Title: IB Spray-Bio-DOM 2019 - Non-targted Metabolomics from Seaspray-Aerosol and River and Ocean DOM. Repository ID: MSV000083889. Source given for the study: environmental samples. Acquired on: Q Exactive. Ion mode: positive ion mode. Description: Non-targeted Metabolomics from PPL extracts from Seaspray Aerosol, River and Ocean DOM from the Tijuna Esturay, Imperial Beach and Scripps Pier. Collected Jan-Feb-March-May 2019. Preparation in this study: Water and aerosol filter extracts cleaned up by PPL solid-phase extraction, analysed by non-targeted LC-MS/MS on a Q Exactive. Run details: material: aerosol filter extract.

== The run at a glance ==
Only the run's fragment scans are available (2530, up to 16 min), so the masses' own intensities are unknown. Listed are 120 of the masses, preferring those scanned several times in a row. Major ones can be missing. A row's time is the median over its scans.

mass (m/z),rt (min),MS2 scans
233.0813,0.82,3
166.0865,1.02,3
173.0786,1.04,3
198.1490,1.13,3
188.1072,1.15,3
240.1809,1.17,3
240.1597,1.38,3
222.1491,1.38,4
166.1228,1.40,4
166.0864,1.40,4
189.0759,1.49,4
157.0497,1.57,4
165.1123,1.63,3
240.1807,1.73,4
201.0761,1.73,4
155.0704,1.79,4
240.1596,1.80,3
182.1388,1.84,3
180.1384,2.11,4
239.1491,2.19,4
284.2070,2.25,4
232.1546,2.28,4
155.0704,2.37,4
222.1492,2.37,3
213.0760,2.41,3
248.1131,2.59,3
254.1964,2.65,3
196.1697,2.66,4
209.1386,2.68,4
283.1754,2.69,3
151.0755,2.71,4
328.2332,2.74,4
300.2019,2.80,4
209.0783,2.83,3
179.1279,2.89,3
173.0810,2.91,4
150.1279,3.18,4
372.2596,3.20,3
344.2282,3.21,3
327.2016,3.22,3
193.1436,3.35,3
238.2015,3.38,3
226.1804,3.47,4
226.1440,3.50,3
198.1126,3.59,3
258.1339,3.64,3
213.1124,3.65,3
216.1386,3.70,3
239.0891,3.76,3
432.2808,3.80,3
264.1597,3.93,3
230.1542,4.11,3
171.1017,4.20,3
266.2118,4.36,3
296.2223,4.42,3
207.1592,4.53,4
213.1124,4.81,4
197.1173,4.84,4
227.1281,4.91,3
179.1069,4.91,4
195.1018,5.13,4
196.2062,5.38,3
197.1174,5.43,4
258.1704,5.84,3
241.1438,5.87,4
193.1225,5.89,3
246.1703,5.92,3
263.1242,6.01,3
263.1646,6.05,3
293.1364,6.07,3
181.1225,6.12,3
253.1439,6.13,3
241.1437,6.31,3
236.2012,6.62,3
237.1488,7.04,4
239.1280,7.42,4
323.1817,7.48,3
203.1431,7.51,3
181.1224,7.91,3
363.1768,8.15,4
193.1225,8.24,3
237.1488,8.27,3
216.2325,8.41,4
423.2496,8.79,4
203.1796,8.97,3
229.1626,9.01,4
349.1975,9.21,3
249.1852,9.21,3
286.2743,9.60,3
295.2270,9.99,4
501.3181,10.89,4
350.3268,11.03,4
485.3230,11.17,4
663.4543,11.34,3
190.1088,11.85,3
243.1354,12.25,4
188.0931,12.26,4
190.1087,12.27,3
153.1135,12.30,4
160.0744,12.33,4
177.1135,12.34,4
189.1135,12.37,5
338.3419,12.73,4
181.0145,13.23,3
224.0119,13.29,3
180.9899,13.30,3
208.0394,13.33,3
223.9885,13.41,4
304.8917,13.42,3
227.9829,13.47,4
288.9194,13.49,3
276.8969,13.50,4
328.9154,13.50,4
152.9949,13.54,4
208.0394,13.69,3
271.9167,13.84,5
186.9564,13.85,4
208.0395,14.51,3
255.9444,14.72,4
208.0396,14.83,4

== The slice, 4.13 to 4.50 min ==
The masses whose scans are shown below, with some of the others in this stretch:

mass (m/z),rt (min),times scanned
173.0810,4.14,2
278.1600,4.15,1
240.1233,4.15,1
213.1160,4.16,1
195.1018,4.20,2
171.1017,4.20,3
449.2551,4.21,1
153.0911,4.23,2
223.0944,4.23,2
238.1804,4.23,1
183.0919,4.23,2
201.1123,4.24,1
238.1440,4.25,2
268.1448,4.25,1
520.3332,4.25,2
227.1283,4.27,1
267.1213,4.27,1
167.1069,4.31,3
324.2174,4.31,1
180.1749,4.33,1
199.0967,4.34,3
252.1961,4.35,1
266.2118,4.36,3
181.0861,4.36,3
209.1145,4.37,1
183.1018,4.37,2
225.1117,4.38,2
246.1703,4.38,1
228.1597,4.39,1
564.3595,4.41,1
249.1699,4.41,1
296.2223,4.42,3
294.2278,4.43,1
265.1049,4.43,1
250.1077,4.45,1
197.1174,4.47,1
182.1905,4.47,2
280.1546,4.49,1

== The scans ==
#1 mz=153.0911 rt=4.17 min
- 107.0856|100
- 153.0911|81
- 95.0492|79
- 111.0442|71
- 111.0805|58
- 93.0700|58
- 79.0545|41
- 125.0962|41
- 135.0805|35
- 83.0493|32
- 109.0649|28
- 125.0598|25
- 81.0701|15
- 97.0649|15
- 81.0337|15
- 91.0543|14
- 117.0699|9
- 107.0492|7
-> The ion is C9H13O2+. Confidence 1.00.
Peaks:
153.0911 C9H13O2+ precursor
135.0805 C9H11O+
125.0962 C8H13O+
125.0598 C7H9O2+
117.0699 C9H9+
111.0805 C7H11O+
111.0442 C6H7O2+
109.0649 C7H9O+
107.0856 C8H11+
107.0492 C7H7O+
97.0649 C6H9O+
95.0492 C6H7O+
93.0700 C7H9+
91.0543 C7H7+
83.0493 C5H7O+
81.0701 C6H9+
81.0337 C5H5O+
79.0545 C6H7+

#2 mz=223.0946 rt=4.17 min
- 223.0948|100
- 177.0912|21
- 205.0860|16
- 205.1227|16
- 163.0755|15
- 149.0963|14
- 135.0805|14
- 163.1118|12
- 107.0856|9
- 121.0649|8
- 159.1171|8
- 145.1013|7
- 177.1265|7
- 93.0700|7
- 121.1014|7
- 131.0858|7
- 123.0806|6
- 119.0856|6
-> Ion C10H16NaO4+, likely [M+Na]+ of C10H16O4; structure open. Confidence 0.86.
Peaks:
223.0948 C10H16NaO4+ precursor
163.0755 C10H11O2+
149.0963 C10H13O+
135.0805 C9H11O+
131.0858 C10H11+
121.0649 C8H9O+
119.0856 C9H11+
107.0856 C8H11+
93.0700 C7H9+
Candidates for C10H16O4 [M+Na]+, with the chance of each:
0.10 Camphoric acid, CC1(C(=O)O)CCC(C(=O)O)C1(C)C
0.90 something else

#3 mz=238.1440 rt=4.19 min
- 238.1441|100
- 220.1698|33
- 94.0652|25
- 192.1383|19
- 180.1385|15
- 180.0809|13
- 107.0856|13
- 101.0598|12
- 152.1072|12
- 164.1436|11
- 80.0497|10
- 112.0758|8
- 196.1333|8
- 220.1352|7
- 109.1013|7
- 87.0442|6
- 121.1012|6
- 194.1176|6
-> Ion C13H20NO3+, likely [M+H]+ of C13H19NO3; structure open. Confidence 0.72.
Peaks:
238.1441 C13H20NO3+ precursor
196.1333 C11H18NO2+
194.1176 C11H16NO2+
192.1383 C12H18NO+
180.1385 C11H18NO+
164.1436 C11H18N+
152.1072 C9H14NO+
112.0758 C6H10NO+
109.1013 C8H13+
107.0856 C8H11+
101.0598 C5H9O2+
94.0652 C6H8N+
87.0442 C4H7O2+
80.0497 C5H6N+

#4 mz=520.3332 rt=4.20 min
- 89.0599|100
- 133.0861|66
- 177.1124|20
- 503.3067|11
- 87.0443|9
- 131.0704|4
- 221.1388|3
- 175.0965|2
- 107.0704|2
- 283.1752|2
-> Neutral formula C22H46O12 ([M+NH4]+); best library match undecaethylene glycol, SMILES C(COCCOCCOCCOCCOCCOCCOCCO)OCCOCCOCCO. No standard was run, so an isomer is possible.
Peaks:
503.3067 C22H47O12+
221.1388 C10H21O5+ (*CCOCCOCCOCCOCCO)
177.1124 C8H17O4+ (*CCOCCOCCOCCO)
175.0965 C8H15O4+
131.0704 C6H11O3+
89.0599 C4H9O2+ (*CCOCCO)
87.0443 C4H7O2+

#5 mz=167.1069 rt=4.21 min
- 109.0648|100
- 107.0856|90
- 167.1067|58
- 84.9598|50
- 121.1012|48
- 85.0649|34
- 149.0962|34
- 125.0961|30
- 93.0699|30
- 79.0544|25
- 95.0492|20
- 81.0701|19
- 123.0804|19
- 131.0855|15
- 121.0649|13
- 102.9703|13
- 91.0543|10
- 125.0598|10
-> The ion is C10H15O2+. Confidence 1.00.
Peaks:
167.1067 C10H15O2+ precursor
149.0962 C10H13O+
131.0855 C10H11+
125.0961 C8H13O+
125.0598 C7H9O2+
121.0649 C8H9O+
109.0648 C7H9O+
107.0856 C8H11+
95.0492 C6H7O+
93.0699 C7H9+
91.0543 C7H7+
85.0649 C5H9O+
81.0701 C6H9+
79.0544 C6H7+

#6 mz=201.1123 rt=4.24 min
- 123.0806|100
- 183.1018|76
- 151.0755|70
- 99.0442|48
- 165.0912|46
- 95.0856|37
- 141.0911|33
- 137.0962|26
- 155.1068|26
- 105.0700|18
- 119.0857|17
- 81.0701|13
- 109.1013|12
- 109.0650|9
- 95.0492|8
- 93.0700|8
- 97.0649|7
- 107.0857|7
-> Ion C10H17O4+, likely [M+H]+ of C10H16O4; structure open. Confidence 0.85.
Peaks:
183.1018 C10H15O3+
165.0912 C10H13O2+
155.1068 C9H15O2+
151.0755 C9H11O2+
141.0911 C8H13O2+
137.0962 C9H13O+
119.0857 C9H11+
109.1013 C8H13+
109.0650 C7H9O+
107.0857 C8H11+
105.0700 C8H9+
99.0442 C5H7O2+
97.0649 C6H9O+
95.0856 C7H11+
95.0492 C6H7O+
93.0700 C7H9+
81.0701 C6H9+

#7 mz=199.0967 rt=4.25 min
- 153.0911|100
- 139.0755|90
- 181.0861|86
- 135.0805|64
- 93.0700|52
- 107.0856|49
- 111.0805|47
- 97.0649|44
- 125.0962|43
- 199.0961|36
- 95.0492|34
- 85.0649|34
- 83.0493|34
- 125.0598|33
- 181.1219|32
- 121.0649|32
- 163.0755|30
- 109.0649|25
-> Ion C10H15O4+, likely [M+H]+ of C10H14O4; structure open. Confidence 0.84.
Peaks:
199.0961 C10H15O4+ precursor
181.0861 C10H13O3+
163.0755 C10H11O2+
153.0911 C9H13O2+
139.0755 C8H11O2+
135.0805 C9H11O+
125.0962 C8H13O+
125.0598 C7H9O2+
121.0649 C8H9O+
111.0805 C7H11O+
109.0649 C7H9O+
107.0856 C8H11+
97.0649 C6H9O+
95.0492 C6H7O+
93.0700 C7H9+
85.0649 C5H9O+
83.0493 C5H7O+

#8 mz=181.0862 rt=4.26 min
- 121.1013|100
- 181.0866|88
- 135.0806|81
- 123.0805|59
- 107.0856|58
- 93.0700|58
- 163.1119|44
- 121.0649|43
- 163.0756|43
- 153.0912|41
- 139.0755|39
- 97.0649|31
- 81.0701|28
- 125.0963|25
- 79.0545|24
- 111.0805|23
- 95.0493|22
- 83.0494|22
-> The ion is C10H13O3+. Confidence 1.00.
Peaks:
181.0866 C10H13O3+ precursor
163.0756 C10H11O2+
153.0912 C9H13O2+
139.0755 C8H11O2+
135.0806 C9H11O+
125.0963 C8H13O+
121.0649 C8H9O+
111.0805 C7H11O+
107.0856 C8H11+
97.0649 C6H9O+
95.0493 C6H7O+
93.0700 C7H9+
83.0494 C5H7O+
81.0701 C6H9+
79.0545 C6H7+

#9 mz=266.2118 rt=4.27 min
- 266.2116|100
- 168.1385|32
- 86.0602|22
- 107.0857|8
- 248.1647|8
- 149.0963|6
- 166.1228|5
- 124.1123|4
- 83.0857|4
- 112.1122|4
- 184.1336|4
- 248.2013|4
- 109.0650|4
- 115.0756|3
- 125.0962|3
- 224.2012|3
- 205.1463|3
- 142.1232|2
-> Ion formula probably C16H28NO2+. Confidence 0.86.
Peaks:
266.2116 C16H28NO2+ precursor
248.2013 C16H26NO+
224.2012 C14H26NO+
184.1336 C10H18NO2+
168.1385 C10H18NO+
166.1228 C10H16NO+
149.0963 C10H13O+
142.1232 C8H16NO+
125.0962 C8H13O+
124.1123 C8H14N+
115.0756 C6H11O2+
112.1122 C7H14N+
109.0650 C7H9O+
107.0857 C8H11+
86.0602 C4H8NO+
83.0857 C6H11+

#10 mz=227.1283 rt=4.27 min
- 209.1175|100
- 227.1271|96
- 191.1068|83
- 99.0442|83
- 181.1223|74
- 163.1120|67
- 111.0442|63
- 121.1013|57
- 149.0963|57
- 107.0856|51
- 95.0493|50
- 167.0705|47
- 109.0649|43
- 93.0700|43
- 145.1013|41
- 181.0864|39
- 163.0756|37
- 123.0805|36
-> Ion C12H19O4+, likely [M+H]+ of C12H18O4; structure open. Confidence 0.74.
Peaks:
227.1271 C12H19O4+ precursor
209.1175 C12H17O3+
191.1068 C12H15O2+
181.1223 C11H17O2+
181.0864 C10H13O3+
167.0705 C9H11O3+
163.1120 C11H15O+
163.0756 C10H11O2+
149.0963 C10H13O+
145.1013 C11H13+
111.0442 C6H7O2+
109.0649 C7H9O+
107.0856 C8H11+
99.0442 C5H7O2+
95.0493 C6H7O+
93.0700 C7H9+

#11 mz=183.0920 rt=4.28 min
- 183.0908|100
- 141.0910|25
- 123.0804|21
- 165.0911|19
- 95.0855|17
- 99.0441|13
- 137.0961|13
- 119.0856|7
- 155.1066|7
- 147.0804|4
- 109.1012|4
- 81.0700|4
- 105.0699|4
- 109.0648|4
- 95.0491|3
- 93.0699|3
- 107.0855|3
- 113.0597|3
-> Fragments with one fitting formula: 119.0856 C9H11+, 109.1012 C8H13+, 107.0855 C8H11+, 105.0699 C8H9+, 95.0855 C7H11+, 93.0699 C7H9+, 81.0700 C6H9+.

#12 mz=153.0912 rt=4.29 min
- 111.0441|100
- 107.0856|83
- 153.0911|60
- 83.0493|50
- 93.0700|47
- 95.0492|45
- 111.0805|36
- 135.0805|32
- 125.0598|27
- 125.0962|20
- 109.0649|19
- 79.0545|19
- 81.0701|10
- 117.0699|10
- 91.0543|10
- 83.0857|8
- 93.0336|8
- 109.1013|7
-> The ion is C9H13O2+. Confidence 0.99.
Peaks:
153.0911 C9H13O2+ precursor
135.0805 C9H11O+
125.0962 C8H13O+
125.0598 C7H9O2+
117.0699 C9H9+
111.0805 C7H11O+
111.0441 C6H7O2+
109.1013 C8H13+
109.0649 C7H9O+
107.0856 C8H11+
95.0492 C6H7O+
93.0700 C7H9+
93.0336 C6H5O+
91.0543 C7H7+
83.0857 C6H11+
83.0493 C5H7O+
81.0701 C6H9+
79.0545 C6H7+

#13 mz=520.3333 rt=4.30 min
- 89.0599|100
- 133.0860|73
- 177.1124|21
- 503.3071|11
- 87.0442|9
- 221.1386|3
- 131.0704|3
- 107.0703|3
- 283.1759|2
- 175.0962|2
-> Neutral formula C22H46O12 ([M+NH4]+); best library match undecaethylene glycol, SMILES OCCOCCOCCOCCOCCOCCOCCOCCOCCOCCOCCO. Compound class: Organooxygen compounds.
Peaks:
503.3071 C22H47O12+
221.1386 C10H21O5+ (*CCOCCOCCOCCOCCO)
177.1124 C8H17O4+ (*CCOCCOCCOCCO)
175.0962 C8H15O4+
131.0704 C6H11O3+
89.0599 C4H9O2+ (*CCOCCO)
87.0442 C4H7O2+

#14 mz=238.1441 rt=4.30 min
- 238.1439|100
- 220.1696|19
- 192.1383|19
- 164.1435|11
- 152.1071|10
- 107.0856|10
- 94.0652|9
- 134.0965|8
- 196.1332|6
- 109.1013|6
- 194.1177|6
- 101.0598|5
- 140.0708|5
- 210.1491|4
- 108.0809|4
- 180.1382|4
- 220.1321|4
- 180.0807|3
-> The ion is C13H20NO3+. Confidence 0.99.
Peaks:
238.1439 C13H20NO3+ precursor
210.1491 C12H20NO2+
196.1332 C11H18NO2+
194.1177 C11H16NO2+
192.1383 C12H18NO+
180.1382 C11H18NO+
164.1435 C11H18N+
152.1071 C9H14NO+
140.0708 C7H10NO2+
134.0965 C9H12N+
109.1013 C8H13+
108.0809 C7H10N+
107.0856 C8H11+
101.0598 C5H9O2+
94.0652 C6H8N+

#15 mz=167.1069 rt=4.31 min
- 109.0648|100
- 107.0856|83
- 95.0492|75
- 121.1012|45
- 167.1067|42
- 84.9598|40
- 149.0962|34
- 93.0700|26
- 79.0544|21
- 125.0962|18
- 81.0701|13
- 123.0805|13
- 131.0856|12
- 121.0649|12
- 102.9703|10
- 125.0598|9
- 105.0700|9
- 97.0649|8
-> The ion is C10H15O2+. Confidence 1.00.
Peaks:
167.1067 C10H15O2+ precursor
149.0962 C10H13O+
131.0856 C10H11+
125.0962 C8H13O+
125.0598 C7H9O2+
121.0649 C8H9O+
109.0648 C7H9O+
107.0856 C8H11+
105.0700 C8H9+
97.0649 C6H9O+
95.0492 C6H7O+
93.0700 C7H9+
81.0701 C6H9+
79.0544 C6H7+

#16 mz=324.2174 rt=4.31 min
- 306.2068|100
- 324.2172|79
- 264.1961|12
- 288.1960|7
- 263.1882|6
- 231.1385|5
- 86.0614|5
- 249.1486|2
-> Ion C18H30NO4+, likely [M+H]+ of C18H29NO4; structure open. Confidence 0.86.
Peaks:
324.2172 C18H30NO4+ precursor
306.2068 C18H28NO3+
288.1960 C18H26NO2+
264.1961 C16H26NO2+
231.1385 C15H19O2+
Candidates for C18H29NO4 [M+H]+, with the chance of each:
0.12 CCC(O)c1ccc(OCC(O)CN2CCCCC2)c(OC)c1
0.88 something else

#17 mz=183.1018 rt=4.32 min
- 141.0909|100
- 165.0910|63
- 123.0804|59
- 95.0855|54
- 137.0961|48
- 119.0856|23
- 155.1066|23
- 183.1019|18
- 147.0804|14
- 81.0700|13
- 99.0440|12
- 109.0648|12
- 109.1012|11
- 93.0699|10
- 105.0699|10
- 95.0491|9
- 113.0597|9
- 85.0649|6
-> The ion is C10H15O3+. Possibly formed in the source. Confidence 1.00.
Peaks:
183.1019 C10H15O3+ precursor
165.0910 C10H13O2+
155.1066 C9H15O2+
147.0804 C10H11O+
141.0909 C8H13O2+
137.0961 C9H13O+
119.0856 C9H11+
113.0597 C6H9O2+
109.1012 C8H13+
109.0648 C7H9O+
105.0699 C8H9+
99.0440 C5H7O2+
95.0855 C7H11+
95.0491 C6H7O+
93.0699 C7H9+
85.0649 C5H9O+
81.0700 C6H9+

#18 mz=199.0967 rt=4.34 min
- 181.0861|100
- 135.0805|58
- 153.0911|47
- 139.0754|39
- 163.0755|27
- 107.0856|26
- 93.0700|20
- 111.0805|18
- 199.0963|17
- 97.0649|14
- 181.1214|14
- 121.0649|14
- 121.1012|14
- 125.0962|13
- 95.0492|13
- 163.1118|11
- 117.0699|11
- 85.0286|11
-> Level 3: related to the [M+H]+ ion of Hydroxyphenyllactic acid, O=C(O)C(O)Cc1ccc(O)cc1, with +CH4 (+16.0313 Da). That gives C10H14O4 ([M+H]+). The scaffold is a hypothesis.
Peaks:
199.0963 C10H15O4+ precursor
181.0861 C10H13O3+
163.0755 C10H11O2+
153.0911 C9H13O2+
139.0754 C8H11O2+
135.0805 C9H11O+
125.0962 C8H13O+
121.0649 C8H9O+
111.0805 C7H11O+
107.0856 C8H11+
97.0649 C6H9O+
95.0492 C6H7O+
93.0700 C7H9+
85.0286 C4H5O2+

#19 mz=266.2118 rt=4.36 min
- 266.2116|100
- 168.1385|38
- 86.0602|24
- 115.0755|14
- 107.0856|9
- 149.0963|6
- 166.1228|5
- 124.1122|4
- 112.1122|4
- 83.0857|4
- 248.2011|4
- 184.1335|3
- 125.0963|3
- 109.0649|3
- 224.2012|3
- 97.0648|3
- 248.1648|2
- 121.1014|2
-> The ion is C16H28NO2+. Confidence 0.93.
Peaks:
266.2116 C16H28NO2+ precursor
248.2011 C16H26NO+
224.2012 C14H26NO+
184.1335 C10H18NO2+
168.1385 C10H18NO+
166.1228 C10H16NO+
149.0963 C10H13O+
125.0963 C8H13O+
124.1122 C8H14N+
115.0755 C6H11O2+
112.1122 C7H14N+
109.0649 C7H9O+
107.0856 C8H11+
97.0648 C6H9O+
86.0602 C4H8NO+
83.0857 C6H11+

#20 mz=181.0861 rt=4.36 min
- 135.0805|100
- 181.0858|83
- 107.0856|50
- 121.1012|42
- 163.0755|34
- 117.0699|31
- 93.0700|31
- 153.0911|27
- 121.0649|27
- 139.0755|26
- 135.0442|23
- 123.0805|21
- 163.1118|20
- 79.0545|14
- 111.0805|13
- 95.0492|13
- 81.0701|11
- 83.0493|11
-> The ion is C10H13O3+. Confidence 1.00.
Peaks:
181.0858 C10H13O3+ precursor
163.0755 C10H11O2+
153.0911 C9H13O2+
139.0755 C8H11O2+
135.0805 C9H11O+
135.0442 C8H7O2+
121.0649 C8H9O+
117.0699 C9H9+
111.0805 C7H11O+
107.0856 C8H11+
95.0492 C6H7O+
93.0700 C7H9+
83.0493 C5H7O+
81.0701 C6H9+
79.0545 C6H7+

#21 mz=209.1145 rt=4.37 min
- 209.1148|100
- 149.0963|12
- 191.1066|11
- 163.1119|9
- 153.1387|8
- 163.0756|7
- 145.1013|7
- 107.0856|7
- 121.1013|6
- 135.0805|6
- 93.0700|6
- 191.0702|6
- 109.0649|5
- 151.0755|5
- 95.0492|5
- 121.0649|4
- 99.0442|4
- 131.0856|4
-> Ion formula probably C10H18NaO3+. The call may need more than this one scan. Confidence 0.73.
Peaks:
209.1148 C10H18NaO3+ precursor
149.0963 C10H13O+
135.0805 C9H11O+
131.0856 C10H11+
121.0649 C8H9O+
109.0649 C7H9O+
107.0856 C8H11+
99.0442 C5H7O2+
95.0492 C6H7O+
93.0700 C7H9+

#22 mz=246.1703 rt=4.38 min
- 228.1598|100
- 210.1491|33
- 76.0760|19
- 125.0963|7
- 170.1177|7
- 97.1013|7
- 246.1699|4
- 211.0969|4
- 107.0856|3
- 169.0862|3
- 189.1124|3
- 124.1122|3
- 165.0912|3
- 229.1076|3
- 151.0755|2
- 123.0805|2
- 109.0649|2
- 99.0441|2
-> The ion is C12H24NO4+. Confidence 1.00. Likely class: Fatty Acyls.
Peaks:
246.1699 C12H24NO4+ precursor
228.1598 C12H22NO3+
210.1491 C12H20NO2+
170.1177 C9H16NO2+
125.0963 C8H13O+
97.1013 C7H13+
76.0760 C3H10NO+

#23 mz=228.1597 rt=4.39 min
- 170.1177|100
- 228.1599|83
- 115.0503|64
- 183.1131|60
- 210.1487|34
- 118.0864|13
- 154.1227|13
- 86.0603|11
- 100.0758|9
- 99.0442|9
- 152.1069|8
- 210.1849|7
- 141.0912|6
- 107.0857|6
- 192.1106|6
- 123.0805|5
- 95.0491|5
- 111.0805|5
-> Ion formula probably C12H22NO3+. Confidence 0.86.
Peaks:
228.1599 C12H22NO3+ precursor
210.1487 C12H20NO2+
170.1177 C9H16NO2+
154.1227 C9H16NO+
152.1069 C9H14NO+
141.0912 C8H13O2+
118.0864 C5H12NO2+
111.0805 C7H11O+
107.0857 C8H11+
100.0758 C5H10NO+
99.0442 C5H7O2+
95.0491 C6H7O+
86.0603 C4H8NO+

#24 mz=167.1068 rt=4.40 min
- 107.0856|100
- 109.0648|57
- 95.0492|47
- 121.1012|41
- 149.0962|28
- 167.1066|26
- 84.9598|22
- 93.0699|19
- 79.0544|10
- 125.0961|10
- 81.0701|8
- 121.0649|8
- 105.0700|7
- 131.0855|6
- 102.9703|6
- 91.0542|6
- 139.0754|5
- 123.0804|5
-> The ion is C10H15O2+. Confidence 1.00.
Peaks:
167.1066 C10H15O2+ precursor
149.0962 C10H13O+
139.0754 C8H11O2+
131.0855 C10H11+
125.0961 C8H13O+
121.0649 C8H9O+
109.0648 C7H9O+
107.0856 C8H11+
105.0700 C8H9+
95.0492 C6H7O+
93.0699 C7H9+
91.0542 C7H7+
81.0701 C6H9+
79.0544 C6H7+

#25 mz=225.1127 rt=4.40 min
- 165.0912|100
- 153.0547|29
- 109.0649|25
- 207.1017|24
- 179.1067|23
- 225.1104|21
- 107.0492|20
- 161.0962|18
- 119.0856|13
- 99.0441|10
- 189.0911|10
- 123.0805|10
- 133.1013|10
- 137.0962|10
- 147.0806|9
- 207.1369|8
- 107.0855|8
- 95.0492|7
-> The ion is C12H17O4+. Confidence 1.00.
Peaks:
225.1104 C12H17O4+ precursor
207.1017 C12H15O3+
189.0911 C12H13O2+
179.1067 C11H15O2+
165.0912 C10H13O2+
161.0962 C11H13O+
153.0547 C8H9O3+
147.0806 C10H11O+
137.0962 C9H13O+
119.0856 C9H11+
109.0649 C7H9O+
107.0855 C8H11+
107.0492 C7H7O+
99.0441 C5H7O2+
95.0492 C6H7O+

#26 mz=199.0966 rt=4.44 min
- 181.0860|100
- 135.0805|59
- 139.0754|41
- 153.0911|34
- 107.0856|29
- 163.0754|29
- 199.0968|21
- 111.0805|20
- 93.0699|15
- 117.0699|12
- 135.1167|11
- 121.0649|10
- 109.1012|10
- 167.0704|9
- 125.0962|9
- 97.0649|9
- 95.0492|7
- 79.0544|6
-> Level 3: related to the [M+H]+ ion of Loliolide, CC1(C)CC(O)CC2(C)OC(=O)C=C12, with +O -CH2 (+1.9793 Da). Likely C10H14O4, observed as [M+H]+. Treat the relationship as a lead only.
Peaks:
199.0968 C10H15O4+ precursor
181.0860 C10H13O3+
163.0754 C10H11O2+
153.0911 C9H13O2+
139.0754 C8H11O2+
135.0805 C9H11O+
125.0962 C8H13O+
121.0649 C8H9O+
111.0805 C7H11O+
109.1012 C8H13+
107.0856 C8H11+
97.0649 C6H9O+
95.0492 C6H7O+
93.0699 C7H9+
79.0544 C6H7+

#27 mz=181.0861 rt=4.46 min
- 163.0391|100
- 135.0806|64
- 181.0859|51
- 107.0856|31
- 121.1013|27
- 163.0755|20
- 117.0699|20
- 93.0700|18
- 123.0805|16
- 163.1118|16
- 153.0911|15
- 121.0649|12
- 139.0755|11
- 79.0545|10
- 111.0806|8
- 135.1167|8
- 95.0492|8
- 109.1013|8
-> The ion is C10H13O3+. Confidence 1.00.
Peaks:
181.0859 C10H13O3+ precursor
163.0755 C10H11O2+
153.0911 C9H13O2+
139.0755 C8H11O2+
135.0806 C9H11O+
121.0649 C8H9O+
117.0699 C9H9+
111.0806 C7H11O+
109.1013 C8H13+
107.0856 C8H11+
95.0492 C6H7O+
93.0700 C7H9+
79.0545 C6H7+

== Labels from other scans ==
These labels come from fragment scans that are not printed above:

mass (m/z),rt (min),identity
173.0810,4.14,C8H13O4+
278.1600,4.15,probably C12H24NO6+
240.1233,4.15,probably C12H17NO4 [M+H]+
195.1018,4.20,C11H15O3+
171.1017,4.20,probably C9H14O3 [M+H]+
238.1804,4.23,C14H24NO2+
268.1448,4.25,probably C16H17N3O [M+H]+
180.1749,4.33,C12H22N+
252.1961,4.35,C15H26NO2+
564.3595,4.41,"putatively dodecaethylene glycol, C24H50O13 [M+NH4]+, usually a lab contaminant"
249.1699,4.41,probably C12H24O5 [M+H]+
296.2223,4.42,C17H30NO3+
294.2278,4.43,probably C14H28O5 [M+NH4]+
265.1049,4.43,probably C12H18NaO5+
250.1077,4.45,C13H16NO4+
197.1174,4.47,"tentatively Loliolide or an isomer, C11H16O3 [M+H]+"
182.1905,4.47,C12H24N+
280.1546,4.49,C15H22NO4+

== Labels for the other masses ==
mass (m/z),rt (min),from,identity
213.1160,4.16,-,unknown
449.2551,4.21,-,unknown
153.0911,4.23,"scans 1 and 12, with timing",probably [M+H-H2O]+ of the molecule that gives 171.1017 (C9H14O3)
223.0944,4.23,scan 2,probably C10H16O4 [M+Na]+
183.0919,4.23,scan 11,unknown
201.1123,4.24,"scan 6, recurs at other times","probably C10H16O4 [M+H]+ (perhaps background, or a peak's tail)"
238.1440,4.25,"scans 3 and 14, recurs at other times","probably C13H19NO3 [M+H]+ (perhaps background, or a peak's tail)"
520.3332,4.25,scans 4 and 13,"putatively undecaethylene glycol, C22H46O12 [M+NH4]+, usually a lab contaminant"
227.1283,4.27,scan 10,probably C12H18O4 [M+H]+
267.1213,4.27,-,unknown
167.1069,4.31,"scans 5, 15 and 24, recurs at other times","C10H15O2+ (perhaps background, or a peak's tail)"
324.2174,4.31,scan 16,probably C18H29NO4 [M+H]+
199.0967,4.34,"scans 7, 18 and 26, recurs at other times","probably C10H14O4 [M+H]+ (perhaps background, or a peak's tail)"
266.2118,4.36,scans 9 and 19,tentatively C16H28NO2+
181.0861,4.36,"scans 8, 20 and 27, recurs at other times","C10H13O3+ (perhaps background, or a peak's tail)"
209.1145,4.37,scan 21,tentatively C10H18NaO3+
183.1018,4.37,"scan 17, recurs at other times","C10H15O3+ (perhaps background, or a peak's tail)"
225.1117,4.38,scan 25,C12H17O4+
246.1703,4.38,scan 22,C12H24NO4+
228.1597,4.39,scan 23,tentatively C12H22NO3+

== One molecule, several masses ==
- At 4.20 min, 2 masses probably come from one molecule, C9H14O3: 171.1017 [M+H]+ and 153.0911 [M+H-H2O]+.